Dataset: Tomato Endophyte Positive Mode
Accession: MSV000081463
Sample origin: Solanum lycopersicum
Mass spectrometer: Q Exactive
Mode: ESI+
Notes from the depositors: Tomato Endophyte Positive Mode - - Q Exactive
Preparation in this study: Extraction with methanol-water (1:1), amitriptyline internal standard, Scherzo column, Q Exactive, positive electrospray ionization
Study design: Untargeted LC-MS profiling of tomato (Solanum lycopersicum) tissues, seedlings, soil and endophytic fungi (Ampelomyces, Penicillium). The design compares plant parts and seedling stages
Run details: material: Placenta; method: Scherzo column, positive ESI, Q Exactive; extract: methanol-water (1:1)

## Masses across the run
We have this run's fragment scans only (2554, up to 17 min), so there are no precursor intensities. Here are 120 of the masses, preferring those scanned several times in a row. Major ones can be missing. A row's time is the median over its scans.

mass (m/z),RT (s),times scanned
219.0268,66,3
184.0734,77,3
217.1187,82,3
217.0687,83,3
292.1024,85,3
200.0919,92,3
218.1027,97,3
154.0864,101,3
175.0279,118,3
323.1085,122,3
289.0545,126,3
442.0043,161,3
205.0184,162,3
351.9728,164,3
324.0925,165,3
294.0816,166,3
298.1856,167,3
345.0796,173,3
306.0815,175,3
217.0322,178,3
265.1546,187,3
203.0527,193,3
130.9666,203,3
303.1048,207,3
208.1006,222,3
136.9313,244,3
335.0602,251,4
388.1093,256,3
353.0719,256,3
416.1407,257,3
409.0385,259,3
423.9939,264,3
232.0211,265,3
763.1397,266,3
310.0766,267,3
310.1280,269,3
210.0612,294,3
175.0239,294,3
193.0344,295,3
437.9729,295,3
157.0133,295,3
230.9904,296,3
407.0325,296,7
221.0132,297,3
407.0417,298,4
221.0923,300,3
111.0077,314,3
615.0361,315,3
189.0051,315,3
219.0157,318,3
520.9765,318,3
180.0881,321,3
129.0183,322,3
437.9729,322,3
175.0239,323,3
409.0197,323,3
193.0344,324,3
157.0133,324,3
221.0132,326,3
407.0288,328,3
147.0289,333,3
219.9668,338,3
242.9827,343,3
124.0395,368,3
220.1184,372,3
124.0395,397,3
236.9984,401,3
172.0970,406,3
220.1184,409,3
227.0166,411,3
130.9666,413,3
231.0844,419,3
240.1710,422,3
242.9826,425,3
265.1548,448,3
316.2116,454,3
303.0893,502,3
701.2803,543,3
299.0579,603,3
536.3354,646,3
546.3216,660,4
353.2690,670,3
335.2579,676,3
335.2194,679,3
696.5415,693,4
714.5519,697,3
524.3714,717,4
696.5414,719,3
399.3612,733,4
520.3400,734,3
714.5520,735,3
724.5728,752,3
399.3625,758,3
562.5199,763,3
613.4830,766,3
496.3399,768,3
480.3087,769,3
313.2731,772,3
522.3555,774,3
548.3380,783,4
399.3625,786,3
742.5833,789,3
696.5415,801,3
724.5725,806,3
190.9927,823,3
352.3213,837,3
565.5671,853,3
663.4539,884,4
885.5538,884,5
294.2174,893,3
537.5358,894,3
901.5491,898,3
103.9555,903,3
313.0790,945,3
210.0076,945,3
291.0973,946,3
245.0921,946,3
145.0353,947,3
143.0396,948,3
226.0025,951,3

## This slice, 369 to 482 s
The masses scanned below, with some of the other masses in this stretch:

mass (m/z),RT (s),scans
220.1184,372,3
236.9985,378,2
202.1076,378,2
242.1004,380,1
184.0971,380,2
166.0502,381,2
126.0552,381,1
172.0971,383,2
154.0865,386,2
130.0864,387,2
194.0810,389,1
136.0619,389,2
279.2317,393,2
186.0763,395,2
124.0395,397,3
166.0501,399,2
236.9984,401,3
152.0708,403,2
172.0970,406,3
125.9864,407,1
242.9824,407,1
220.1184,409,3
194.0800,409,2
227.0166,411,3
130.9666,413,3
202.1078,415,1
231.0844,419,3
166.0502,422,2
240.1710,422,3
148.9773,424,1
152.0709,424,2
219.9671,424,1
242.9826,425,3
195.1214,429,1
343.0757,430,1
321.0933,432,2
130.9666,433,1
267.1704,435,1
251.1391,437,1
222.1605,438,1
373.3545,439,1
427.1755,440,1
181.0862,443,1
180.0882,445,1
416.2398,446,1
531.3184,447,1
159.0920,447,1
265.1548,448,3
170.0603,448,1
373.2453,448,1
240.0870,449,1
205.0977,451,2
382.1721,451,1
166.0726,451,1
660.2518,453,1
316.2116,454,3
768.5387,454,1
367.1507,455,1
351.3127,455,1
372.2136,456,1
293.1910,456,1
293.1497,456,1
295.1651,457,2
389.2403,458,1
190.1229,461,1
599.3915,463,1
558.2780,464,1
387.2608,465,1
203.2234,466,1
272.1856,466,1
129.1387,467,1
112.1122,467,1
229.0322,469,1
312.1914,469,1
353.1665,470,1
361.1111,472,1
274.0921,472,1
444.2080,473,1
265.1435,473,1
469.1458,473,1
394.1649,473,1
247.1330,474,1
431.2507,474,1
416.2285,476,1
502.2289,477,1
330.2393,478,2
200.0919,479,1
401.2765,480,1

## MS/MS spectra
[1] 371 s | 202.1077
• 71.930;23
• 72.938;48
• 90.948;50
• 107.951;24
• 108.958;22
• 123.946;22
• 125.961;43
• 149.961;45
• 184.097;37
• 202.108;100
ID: Tentative composition C9H16NO4+. Much of the strong signal is not assigned to this ion.

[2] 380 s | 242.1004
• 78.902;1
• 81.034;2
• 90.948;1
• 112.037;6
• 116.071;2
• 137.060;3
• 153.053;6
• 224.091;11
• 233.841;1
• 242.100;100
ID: [M+Na]+ of C9H17NO5, probably pantothenic acid, CC(C)(CO)C(O)C(=O)NCCC(=O)O. Estimated probability 0.81.
Structure candidates for C9H17NO5 [M+Na]+, most likely first: pantothenic acid, CC(C)(CO)C(O)C(=O)NCCC(=O)O: 81% | not listed: 19%
Peaks: 242.100: C9H17NNaO5+ (precursor) | 153.053: C6H10NaO3+ (loss of C3H7NO2) | 137.060: C8H9O2+ | 116.071: C5H10NO2+ | 112.037: C3H7NNaO2+ | 81.034: C5H5O+

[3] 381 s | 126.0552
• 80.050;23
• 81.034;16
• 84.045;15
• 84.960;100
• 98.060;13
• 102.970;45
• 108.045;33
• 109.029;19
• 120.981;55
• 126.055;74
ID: Likely formula C6H7NO2 ([M+H]+, ion C6H8NO2+).

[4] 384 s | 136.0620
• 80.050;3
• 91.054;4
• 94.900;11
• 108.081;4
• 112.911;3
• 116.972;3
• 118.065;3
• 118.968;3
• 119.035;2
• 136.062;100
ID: The ion is C5H6N5+.

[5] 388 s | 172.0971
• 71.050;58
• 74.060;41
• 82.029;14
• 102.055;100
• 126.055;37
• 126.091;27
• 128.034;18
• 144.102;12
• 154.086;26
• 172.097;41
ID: Likely formula C8H13NO3 ([M+H]+, ion C8H14NO3+). Estimated probability 0.92.
Structure candidates for C8H13NO3 [M+H]+, most likely first: C4-homoserine lactone, CCCC(=O)NC1CCOC1=O: 11% | not listed: 89%
Peaks: 172.097: C8H14NO3+ (precursor) | 154.086: C8H12NO2+ (loss of H2O) | 144.102: C7H14NO2+ (loss of CO) | 128.034: C5H6NO3+ (loss of C3H8) | 126.091: C7H12NO+ (loss of CH2O2) | 126.055: C6H8NO2+ (loss of C2H6O) | 102.055: C4H8NO2+ (loss of C4H6O) | 82.029: C4H4NO+ (loss of C4H10O2) | 74.060: C3H8NO+ (loss of C5H6O2) | 71.050: C4H7O+

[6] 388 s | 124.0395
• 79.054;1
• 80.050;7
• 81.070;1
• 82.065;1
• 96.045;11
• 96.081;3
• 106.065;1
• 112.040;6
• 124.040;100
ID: Likely formula C6H5NO2 ([M+H]+, ion C6H6NO2+). Estimated probability 0.78.
Peaks: 124.040: C6H6NO2+ (precursor) | 96.045: C5H6NO+ (loss of CO) | 80.050: C5H6N+ (loss of CO2)

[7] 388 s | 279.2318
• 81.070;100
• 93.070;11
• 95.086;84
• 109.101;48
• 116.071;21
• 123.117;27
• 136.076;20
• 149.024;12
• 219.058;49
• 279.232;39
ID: The ion is C18H31O2+. Estimated probability 1.00. Likely class: Fatty Acyls.
Peaks: 279.232: C18H31O2+ (precursor) | 123.117: C9H15+ | 109.101: C8H13+ | 95.086: C7H11+ | 93.070: C7H9+ | 81.070: C6H9+

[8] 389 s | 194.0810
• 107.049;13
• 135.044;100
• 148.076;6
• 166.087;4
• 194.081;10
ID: The ion is C10H12NO3+. Estimated probability 0.99.
Peaks: 194.081: C10H12NO3+ (precursor) | 166.087: C9H12NO2+ (loss of CO) | 148.076: C9H10NO+ (loss of CH2O2) | 135.044: C8H7O2+ (loss of C2H5NO) | 107.049: C7H7O+ (loss of C3H5NO2)

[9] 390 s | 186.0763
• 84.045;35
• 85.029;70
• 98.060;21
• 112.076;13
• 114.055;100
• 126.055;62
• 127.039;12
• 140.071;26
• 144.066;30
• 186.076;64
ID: The ion is C8H12NO4+. Estimated probability 1.00.
Peaks: 186.076: C8H12NO4+ (precursor) | 144.066: C6H10NO3+ (loss of C2H2O) | 140.071: C7H10NO2+ (loss of CH2O2) | 127.039: C6H7O3+ (loss of C2H5NO) | 126.055: C6H8NO2+ (loss of C2H4O2) | 114.055: C5H8NO2+ (loss of C3H4O2) | 112.076: C6H10NO+ (loss of C2H2O3) | 98.060: C5H8NO+ (loss of C3H4O3) | 85.029: C4H5O2+ | 84.045: C4H6NO+

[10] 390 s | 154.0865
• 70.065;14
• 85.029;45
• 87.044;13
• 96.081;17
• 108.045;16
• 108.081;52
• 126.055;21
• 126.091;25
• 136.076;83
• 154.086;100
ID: Comes out with scan 5, and the two masses fit one molecule, C8H13NO3, as [M+H]+ there and [M+H-H2O]+ here. The ion is then C8H12NO2+.
Peaks: 154.086: C8H12NO2+ (precursor) | 136.076: C8H10NO+ (loss of H2O) | 126.091: C7H12NO+ (loss of CO) | 126.055: C6H8NO2+ (loss of C2H4) | 108.081: C7H10N+ (loss of CH2O2) | 108.045: C6H6NO+ (loss of C2H6O) | 96.081: C6H10N+ (loss of C2H2O2) | 87.044: C4H7O2+ (loss of C4H5N) | 85.029: C4H5O2+ (loss of C4H7N) | 70.065: C4H8N+ (loss of C4H4O2)

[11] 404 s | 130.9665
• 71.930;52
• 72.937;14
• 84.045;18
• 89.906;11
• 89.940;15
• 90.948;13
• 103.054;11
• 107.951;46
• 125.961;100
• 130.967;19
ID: Likely inorganic or metal-containing ion. Estimated probability 0.80.

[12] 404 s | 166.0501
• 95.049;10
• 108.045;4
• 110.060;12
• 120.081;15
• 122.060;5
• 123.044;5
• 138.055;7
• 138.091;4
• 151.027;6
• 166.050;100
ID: Likely formula C8H7NO3 ([M+H]+, ion C8H8NO3+). Estimated probability 0.87.
Structure candidates for C8H7NO3 [M+H]+, most likely first: Coixol, COc1ccc2nc(O)oc2c1: 45% | 5-methoxy-3H-1,3-benzoxazol-2-one, COc1ccc2oc(=O)[nH]c2c1: 11% | not listed: 44%
Peaks: 166.050: C8H8NO3+ (precursor) | 151.027: C7H5NO3+• | 138.055: C7H8NO2+ (loss of CO) | 123.044: C7H7O2+ (loss of HNCO) | 122.060: C7H8NO+ (loss of CO2) | 110.060: C6H8NO+ (loss of C2O2) | 108.045: C6H6NO+ (loss of C2H2O2) | 95.049: C6H7O+ (loss of C2HNO2)

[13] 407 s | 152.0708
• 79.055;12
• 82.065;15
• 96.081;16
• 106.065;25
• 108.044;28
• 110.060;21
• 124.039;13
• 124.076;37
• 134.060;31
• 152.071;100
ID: The ion is C8H10NO2+. Estimated probability 1.00.
Peaks: 152.071: C8H10NO2+ (precursor) | 134.060: C8H8NO+ (loss of H2O) | 124.076: C7H10NO+ (loss of CO) | 124.039: C6H6NO2+ (loss of C2H4) | 110.060: C6H8NO+ (loss of C2H2O) | 108.044: C6H6NO+ (loss of C2H4O) | 106.065: C7H8N+ (loss of CH2O2) | 96.081: C6H10N+ (loss of C2O2) | 82.065: C5H8N+ (loss of C3H2O2) | 79.055: C6H7+ (loss of C2H3NO2)

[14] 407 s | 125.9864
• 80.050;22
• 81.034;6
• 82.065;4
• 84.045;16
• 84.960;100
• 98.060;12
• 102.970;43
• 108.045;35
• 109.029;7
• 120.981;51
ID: Probably not a sample metabolite as such: calcium adduct ion, CaC3H4NO2+. Estimated probability 0.65.

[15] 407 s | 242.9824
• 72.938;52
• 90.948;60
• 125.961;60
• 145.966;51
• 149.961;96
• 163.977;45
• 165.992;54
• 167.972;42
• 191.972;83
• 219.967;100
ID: Likely inorganic or metal-containing ion. Estimated probability 0.80.

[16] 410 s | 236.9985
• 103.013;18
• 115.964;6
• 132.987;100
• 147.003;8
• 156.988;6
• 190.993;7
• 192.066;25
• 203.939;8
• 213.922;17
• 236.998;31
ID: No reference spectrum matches. Formula candidates: C8H10ClO4S+, score 0.30.

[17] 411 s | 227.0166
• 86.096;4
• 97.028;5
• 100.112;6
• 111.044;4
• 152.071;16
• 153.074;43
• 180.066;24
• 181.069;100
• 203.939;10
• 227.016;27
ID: Tentative composition C7H8NaO7+. This ion alone may not settle the call. Much of the strong signal is not assigned to this ion.

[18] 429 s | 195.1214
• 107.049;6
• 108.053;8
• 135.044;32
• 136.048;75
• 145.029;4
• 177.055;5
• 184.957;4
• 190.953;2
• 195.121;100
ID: The ion is C11H16NO2+. What was isolated is the M+1 isotope of that ion.

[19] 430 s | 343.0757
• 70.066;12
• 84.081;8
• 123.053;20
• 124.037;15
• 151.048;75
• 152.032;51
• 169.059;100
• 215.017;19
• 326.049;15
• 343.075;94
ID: Likely formula C11H16N2O9 ([M+Na]+, ion C11H16N2NaO9+). Estimated probability 0.96. Likely class: Carboxylic acids and derivatives.
Peaks: 343.075: C11H16N2NaO9+ (precursor) | 326.049: C11H13NNaO9+ (loss of NH3) | 215.017: C6H8NaO7+ | 169.059: C5H10N2NaO3+ | 152.032: C5H7NNaO3+ | 151.048: C5H8N2NaO2+ | 124.037: C4H7NNaO2+ | 123.053: C4H8N2NaO+ | 84.081: C5H10N+ | 70.066: C4H8N+

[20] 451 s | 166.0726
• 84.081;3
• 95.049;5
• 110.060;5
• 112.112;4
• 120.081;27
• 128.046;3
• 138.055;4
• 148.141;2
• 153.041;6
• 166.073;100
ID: Tentative composition C6H8N5O+.

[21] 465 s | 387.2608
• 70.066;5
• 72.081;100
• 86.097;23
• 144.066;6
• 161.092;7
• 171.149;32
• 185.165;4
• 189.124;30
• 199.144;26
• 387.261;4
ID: Likely formula C18H34N4O5 ([M+H]+, ion C18H35N4O5+). Estimated probability 0.98. Likely class: Polypeptides.
Structure candidates for C18H34N4O5 [M+H]+, most likely first: CC(NC(=O)C(NC(=O)C(NC(=O)C(N)C(C)C)C(C)C)C(C)C)C(=O)O (in silico): 14% | not listed: 86%
Peaks: 387.261: C18H35N4O5+ (precursor) | 199.144: C10H19N2O2+ | 189.124: C8H17N2O3+ | 185.165: C10H21N2O+ | 171.149: C9H19N2O+ | 161.092: C6H13N2O3+ | 144.066: C6H10NO3+ | 86.097: C5H12N+ | 72.081: C4H10N+ | 70.066: C4H8N+

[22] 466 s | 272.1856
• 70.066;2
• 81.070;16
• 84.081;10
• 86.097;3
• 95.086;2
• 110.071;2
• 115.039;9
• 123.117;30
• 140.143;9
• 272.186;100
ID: Likely formula C14H25NO4 ([M+H]+, ion C14H26NO4+). Estimated probability 0.95.
Structure candidates for C14H25NO4 [M+H]+, most likely first: CC1(C)CC(OC(=O)CCCC(=O)O)CC(C)(C)N1: 44% | COC(=O)CCC(=O)OC1CC(C)(C)NC(C)(C)C1: 19% | CC(CC(=O)OC1CC(C)(C)NC(C)(C)C1)C(=O)O: 5% | not listed: 32%
Peaks: 272.186: C14H26NO4+ (precursor) | 140.143: C9H18N+ | 123.117: C9H15+ | 115.039: C5H7O3+ | 95.086: C7H11+ | 86.097: C5H12N+ | 84.081: C5H10N+ | 81.070: C6H9+ | 70.066: C4H8N+

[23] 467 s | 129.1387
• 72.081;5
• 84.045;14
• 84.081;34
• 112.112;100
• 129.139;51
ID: The ion is C7H17N2+. May be an in-source fragment. Estimated probability 1.00.
Peaks: 129.139: C7H17N2+ (precursor) | 112.112: C7H14N+ (loss of NH3) | 84.081: C5H10N+ (loss of C2H7N) | 72.081: C4H10N+ (loss of C3H7N)

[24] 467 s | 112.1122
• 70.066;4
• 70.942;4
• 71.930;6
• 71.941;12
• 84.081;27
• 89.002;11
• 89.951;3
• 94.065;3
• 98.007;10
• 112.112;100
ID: The ion is C7H14N+. A better scan would help confirm this.

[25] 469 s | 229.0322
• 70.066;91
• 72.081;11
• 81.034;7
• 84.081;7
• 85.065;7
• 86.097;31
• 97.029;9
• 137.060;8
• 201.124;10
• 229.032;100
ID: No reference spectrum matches. Formula candidates: C5H13N2O4S2+, score 0.13. Small ions: 97.029 C5H5O2+.

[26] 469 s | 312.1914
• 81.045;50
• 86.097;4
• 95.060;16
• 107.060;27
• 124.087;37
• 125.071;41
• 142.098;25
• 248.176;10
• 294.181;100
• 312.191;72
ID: Likely formula C15H25N3O4 ([M+H]+, ion C15H26N3O4+). Estimated probability 0.92.
Structure candidates for C15H25N3O4 [M+H]+, most likely first: O=C(O)CCCCCCCC(=O)NC(CO)Cc1cnc[nH]1 (in silico): 22% | not listed: 78%
Peaks: 312.191: C15H26N3O4+ (precursor) | 294.181: C15H24N3O3+ (loss of H2O) | 248.176: C14H22N3O+ (loss of CH2O2 + H2O) | 142.098: C6H12N3O+ | 125.071: C6H9N2O+ | 124.087: C6H10N3+ | 107.060: C6H7N2+ | 95.060: C5H7N2+ | 86.097: C5H12N+ | 81.045: C4H5N2+

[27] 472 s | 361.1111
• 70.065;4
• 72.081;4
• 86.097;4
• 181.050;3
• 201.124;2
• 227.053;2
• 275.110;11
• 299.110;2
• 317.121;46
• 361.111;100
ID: Likely formula C13H22O10 ([M+Na]+, ion C13H22NaO10+). Estimated probability 0.95.
Peaks: 361.111: C13H22NaO10+ (precursor) | 317.121: C12H22NaO8+ (loss of CO2) | 299.110: C12H20NaO7+ (loss of CH2O3) | 275.110: C10H20NaO7+ (loss of C3H2O3) | 227.053: C8H12NaO6+ | 181.050: C9H9O4+

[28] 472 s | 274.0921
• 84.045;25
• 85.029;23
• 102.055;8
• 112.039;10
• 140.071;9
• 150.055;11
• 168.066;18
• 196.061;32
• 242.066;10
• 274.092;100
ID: The ion is C11H16NO7+. Estimated probability 0.98. Likely class: Carboxylic acids and derivatives.
Structure candidates for C11H17NO8 [M+H-H2O]+, most likely first: COC(=O)CCC(NC(CCC(=O)O)C(=O)O)C(=O)O (in silico): 9% | O=C(O)CCCC(NC(CCC(=O)O)C(=O)O)C(=O)O: 9% | not listed: 82%
Peaks: 274.092: C11H16NO7+ (precursor) | 242.066: C10H12NO6+ (loss of CH4O) | 196.061: C9H10NO4+ (loss of C2H6O3) | 168.066: C8H10NO3+ | 150.055: C8H8NO2+ | 140.071: C7H10NO2+ | 112.039: C5H6NO2+ | 102.055: C4H8NO2+ | 85.029: C4H5O2+ | 84.045: C4H6NO+

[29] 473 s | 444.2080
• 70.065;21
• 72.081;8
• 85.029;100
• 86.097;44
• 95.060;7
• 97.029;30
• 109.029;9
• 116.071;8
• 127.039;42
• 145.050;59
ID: The ion is C17H34NO12+. Estimated probability 0.99.
Peaks: 145.050: C6H9O4+ | 127.039: C6H7O3+ | 109.029: C6H5O2+ | 97.029: C5H5O2+ | 85.029: C4H5O2+

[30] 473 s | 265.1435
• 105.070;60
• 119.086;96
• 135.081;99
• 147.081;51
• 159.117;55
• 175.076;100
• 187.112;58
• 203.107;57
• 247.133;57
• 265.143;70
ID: The ion is C15H21O4+. Estimated probability 1.00.
Peaks: 265.143: C15H21O4+ (precursor) | 247.133: C15H19O3+ (loss of H2O) | 203.107: C13H15O2+ (loss of C2H6O2) | 187.112: C13H15O+ (loss of C2H6O3) | 175.076: C11H11O2+ (loss of C4H10O2) | 159.117: C12H15+ | 147.081: C10H11O+ | 135.081: C9H11O+ | 119.086: C9H11+ | 105.070: C8H9+

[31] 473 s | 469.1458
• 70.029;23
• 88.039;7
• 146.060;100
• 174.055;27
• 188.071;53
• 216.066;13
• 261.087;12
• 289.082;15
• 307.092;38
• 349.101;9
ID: Likely formula C20H24N2O11 ([M+H]+, ion C20H25N2O11+). Estimated probability 1.00.
Structure candidates for C20H24N2O11 [M+H]+, most likely first: O=C(O)CC(NC(=O)CC1C(=O)N(C2OC(CO)C(O)C(O)C2O)c2ccccc21)C(=O)O: 19% | not listed: 81%
Peaks: 307.092: C14H15N2O6+ | 289.082: C14H13N2O5+ | 261.087: C13H13N2O4+ | 216.066: C12H10NO3+ | 188.071: C11H10NO2+ | 174.055: C10H8NO2+ | 146.060: C9H8NO+ | 88.039: C3H6NO2+ | 70.029: C3H4NO+

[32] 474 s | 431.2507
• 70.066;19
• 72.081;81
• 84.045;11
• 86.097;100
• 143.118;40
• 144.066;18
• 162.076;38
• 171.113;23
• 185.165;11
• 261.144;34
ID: Likely formula C19H34N4O7 ([M+H]+, ion C19H35N4O7+). Estimated probability 0.99.
Peaks: 261.144: C11H21N2O5+ | 185.165: C10H21N2O+ | 171.113: C8H15N2O2+ | 162.076: C6H12NO4+ | 144.066: C6H10NO3+ | 143.118: C7H15N2O+ | 86.097: C5H12N+ | 84.045: C4H6NO+ | 72.081: C4H10N+ | 70.066: C4H8N+

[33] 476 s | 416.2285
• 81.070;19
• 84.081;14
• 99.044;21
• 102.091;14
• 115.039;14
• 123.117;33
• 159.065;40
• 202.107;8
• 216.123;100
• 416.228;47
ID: Likely formula C20H33NO8 ([M+H]+, ion C20H34NO8+). Estimated probability 0.98.
Structure candidates for C20H33NO8 [M+H]+, most likely first: COC(=O)CCC(=O)OCCN1C(C)(C)CC(OC(=O)CCC(=O)O)CC1(C)C (in silico): 18% | not listed: 82%
Peaks: 416.228: C20H34NO8+ (precursor) | 216.123: C10H18NO4+ | 202.107: C9H16NO4+ | 159.065: C7H11O4+ | 123.117: C9H15+ | 115.039: C5H7O3+ | 102.091: C5H12NO+ | 99.044: C5H7O2+ | 84.081: C5H10N+ | 81.070: C6H9+

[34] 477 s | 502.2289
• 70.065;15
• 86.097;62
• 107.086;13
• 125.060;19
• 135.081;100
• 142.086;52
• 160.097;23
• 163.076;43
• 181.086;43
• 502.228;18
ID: Tentative composition C23H36NO11+. Estimated probability 0.66.
Peaks: 502.228: C23H36NO11+ (precursor) | 181.086: C10H13O3+ | 163.076: C10H11O2+ | 160.097: C7H14NO3+ | 142.086: C7H12NO2+ | 135.081: C9H11O+ | 125.060: C7H9O2+ | 107.086: C8H11+ | 86.097: C5H12N+ | 70.065: C4H8N+

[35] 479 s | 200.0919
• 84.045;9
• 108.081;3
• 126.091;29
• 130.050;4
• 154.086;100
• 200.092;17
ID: The ion is C9H14NO4+. Estimated probability 1.00. Likely class: Carboxylic acids and derivatives.
Peaks: 200.092: C9H14NO4+ (precursor) | 154.086: C8H12NO2+ (loss of CH2O2) | 126.091: C7H12NO+ (loss of C2H2O3) | 84.045: C4H6NO+

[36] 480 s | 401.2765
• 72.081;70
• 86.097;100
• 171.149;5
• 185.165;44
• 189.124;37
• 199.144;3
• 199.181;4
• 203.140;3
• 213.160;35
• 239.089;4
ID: Likely formula C19H36N4O5 ([M+H]+, ion C19H37N4O5+). Estimated probability 0.99.
Peaks: 213.160: C11H21N2O2+ | 189.124: C8H17N2O3+ | 185.165: C10H21N2O+ | 171.149: C9H19N2O+ | 86.097: C5H12N+ | 72.081: C4H10N+

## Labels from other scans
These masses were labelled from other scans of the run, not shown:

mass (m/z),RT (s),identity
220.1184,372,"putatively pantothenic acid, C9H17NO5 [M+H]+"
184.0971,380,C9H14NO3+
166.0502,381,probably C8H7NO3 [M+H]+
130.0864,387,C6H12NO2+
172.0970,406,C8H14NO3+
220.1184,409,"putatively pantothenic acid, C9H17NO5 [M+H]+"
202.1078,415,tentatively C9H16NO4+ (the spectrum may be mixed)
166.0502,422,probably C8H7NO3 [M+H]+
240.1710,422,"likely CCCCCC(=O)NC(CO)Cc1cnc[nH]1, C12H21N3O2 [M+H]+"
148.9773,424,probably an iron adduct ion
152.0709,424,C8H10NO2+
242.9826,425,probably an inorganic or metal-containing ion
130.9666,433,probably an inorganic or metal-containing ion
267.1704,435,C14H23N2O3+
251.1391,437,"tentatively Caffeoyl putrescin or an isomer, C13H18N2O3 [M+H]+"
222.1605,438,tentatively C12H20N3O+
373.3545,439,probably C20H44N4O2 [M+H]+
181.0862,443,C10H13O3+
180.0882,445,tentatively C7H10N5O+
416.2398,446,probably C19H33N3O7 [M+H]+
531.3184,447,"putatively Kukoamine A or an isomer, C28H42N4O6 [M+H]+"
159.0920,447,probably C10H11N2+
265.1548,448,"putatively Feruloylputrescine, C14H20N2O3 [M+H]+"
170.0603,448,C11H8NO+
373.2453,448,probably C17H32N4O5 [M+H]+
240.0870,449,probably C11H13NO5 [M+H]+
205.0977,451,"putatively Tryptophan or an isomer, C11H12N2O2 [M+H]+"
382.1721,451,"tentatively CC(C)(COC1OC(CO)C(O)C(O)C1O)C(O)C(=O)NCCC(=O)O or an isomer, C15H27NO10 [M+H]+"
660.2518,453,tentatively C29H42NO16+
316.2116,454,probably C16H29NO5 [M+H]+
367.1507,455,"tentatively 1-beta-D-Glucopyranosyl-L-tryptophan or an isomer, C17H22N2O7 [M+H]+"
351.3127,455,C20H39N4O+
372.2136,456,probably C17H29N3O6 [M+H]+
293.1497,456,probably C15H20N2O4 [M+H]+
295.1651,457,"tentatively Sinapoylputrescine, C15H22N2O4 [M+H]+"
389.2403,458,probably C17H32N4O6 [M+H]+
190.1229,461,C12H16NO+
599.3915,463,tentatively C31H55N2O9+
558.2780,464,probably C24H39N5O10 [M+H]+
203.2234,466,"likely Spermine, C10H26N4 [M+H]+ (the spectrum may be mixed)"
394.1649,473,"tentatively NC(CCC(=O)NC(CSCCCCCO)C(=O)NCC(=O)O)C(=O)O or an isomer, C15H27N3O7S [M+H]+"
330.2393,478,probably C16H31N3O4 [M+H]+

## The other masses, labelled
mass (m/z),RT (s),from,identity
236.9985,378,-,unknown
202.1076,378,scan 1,tentatively C9H16NO4+ (the spectrum may be mixed)
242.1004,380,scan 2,"likely pantothenic acid, C9H17NO5 [M+Na]+"
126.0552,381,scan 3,probably C6H7NO2 [M+H]+
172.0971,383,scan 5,probably C8H13NO3 [M+H]+
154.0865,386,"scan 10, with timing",probably [M+H-H2O]+ of the molecule that gives 172.0971 (C8H13NO3)
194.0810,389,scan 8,C10H12NO3+
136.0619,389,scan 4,probably C5H6N5+
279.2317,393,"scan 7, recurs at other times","C18H31O2+ (perhaps background, or a peak's tail)"
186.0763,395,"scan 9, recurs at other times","C8H12NO4+ (perhaps background, or a peak's tail)"
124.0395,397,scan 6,probably C6H5NO2 [M+H]+
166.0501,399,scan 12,probably C8H7NO3 [M+H]+
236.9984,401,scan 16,unknown
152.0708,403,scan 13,C8H10NO2+
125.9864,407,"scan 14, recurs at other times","probably a calcium adduct ion (perhaps background, or a peak's tail)"
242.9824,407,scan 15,probably an inorganic or metal-containing ion
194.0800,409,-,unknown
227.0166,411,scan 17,tentatively C7H8NaO7+ (the spectrum may be mixed)
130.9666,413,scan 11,probably an inorganic or metal-containing ion
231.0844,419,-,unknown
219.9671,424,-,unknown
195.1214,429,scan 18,perhaps an isotope peak of C11H16NO2+
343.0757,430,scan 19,probably C11H16N2O9 [M+Na]+
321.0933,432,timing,probably [M+H]+ of the molecule that gives 343.0757 (C11H16N2O9)
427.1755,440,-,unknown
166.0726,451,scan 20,tentatively C6H8N5O+
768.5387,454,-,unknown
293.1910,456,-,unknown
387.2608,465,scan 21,probably C18H34N4O5 [M+H]+
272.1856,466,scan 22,probably C14H25NO4 [M+H]+
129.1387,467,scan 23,C7H17N2+
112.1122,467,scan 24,probably C7H14N+
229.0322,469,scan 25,unknown
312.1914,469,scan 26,probably C15H25N3O4 [M+H]+
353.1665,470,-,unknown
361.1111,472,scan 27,probably C13H22O10 [M+Na]+
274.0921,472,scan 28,C11H16NO7+
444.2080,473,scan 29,C17H34NO12+
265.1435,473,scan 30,C15H21O4+
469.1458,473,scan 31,probably C20H24N2O11 [M+H]+
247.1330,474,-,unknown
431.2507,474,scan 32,probably C19H34N4O7 [M+H]+
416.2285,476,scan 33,probably C20H33NO8 [M+H]+
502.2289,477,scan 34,tentatively C23H36NO11+
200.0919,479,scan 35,C9H14NO4+
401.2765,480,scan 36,probably C19H36N4O5 [M+H]+

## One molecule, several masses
- At 383 s, 2 masses probably come from one molecule, C8H13NO3: 172.0971 [M+H]+ and 154.0865 [M+H-H2O]+.
- At 430 s, 2 masses probably come from one molecule, C11H16N2O9: 343.0757 [M+Na]+ and 321.0933 [M+H]+.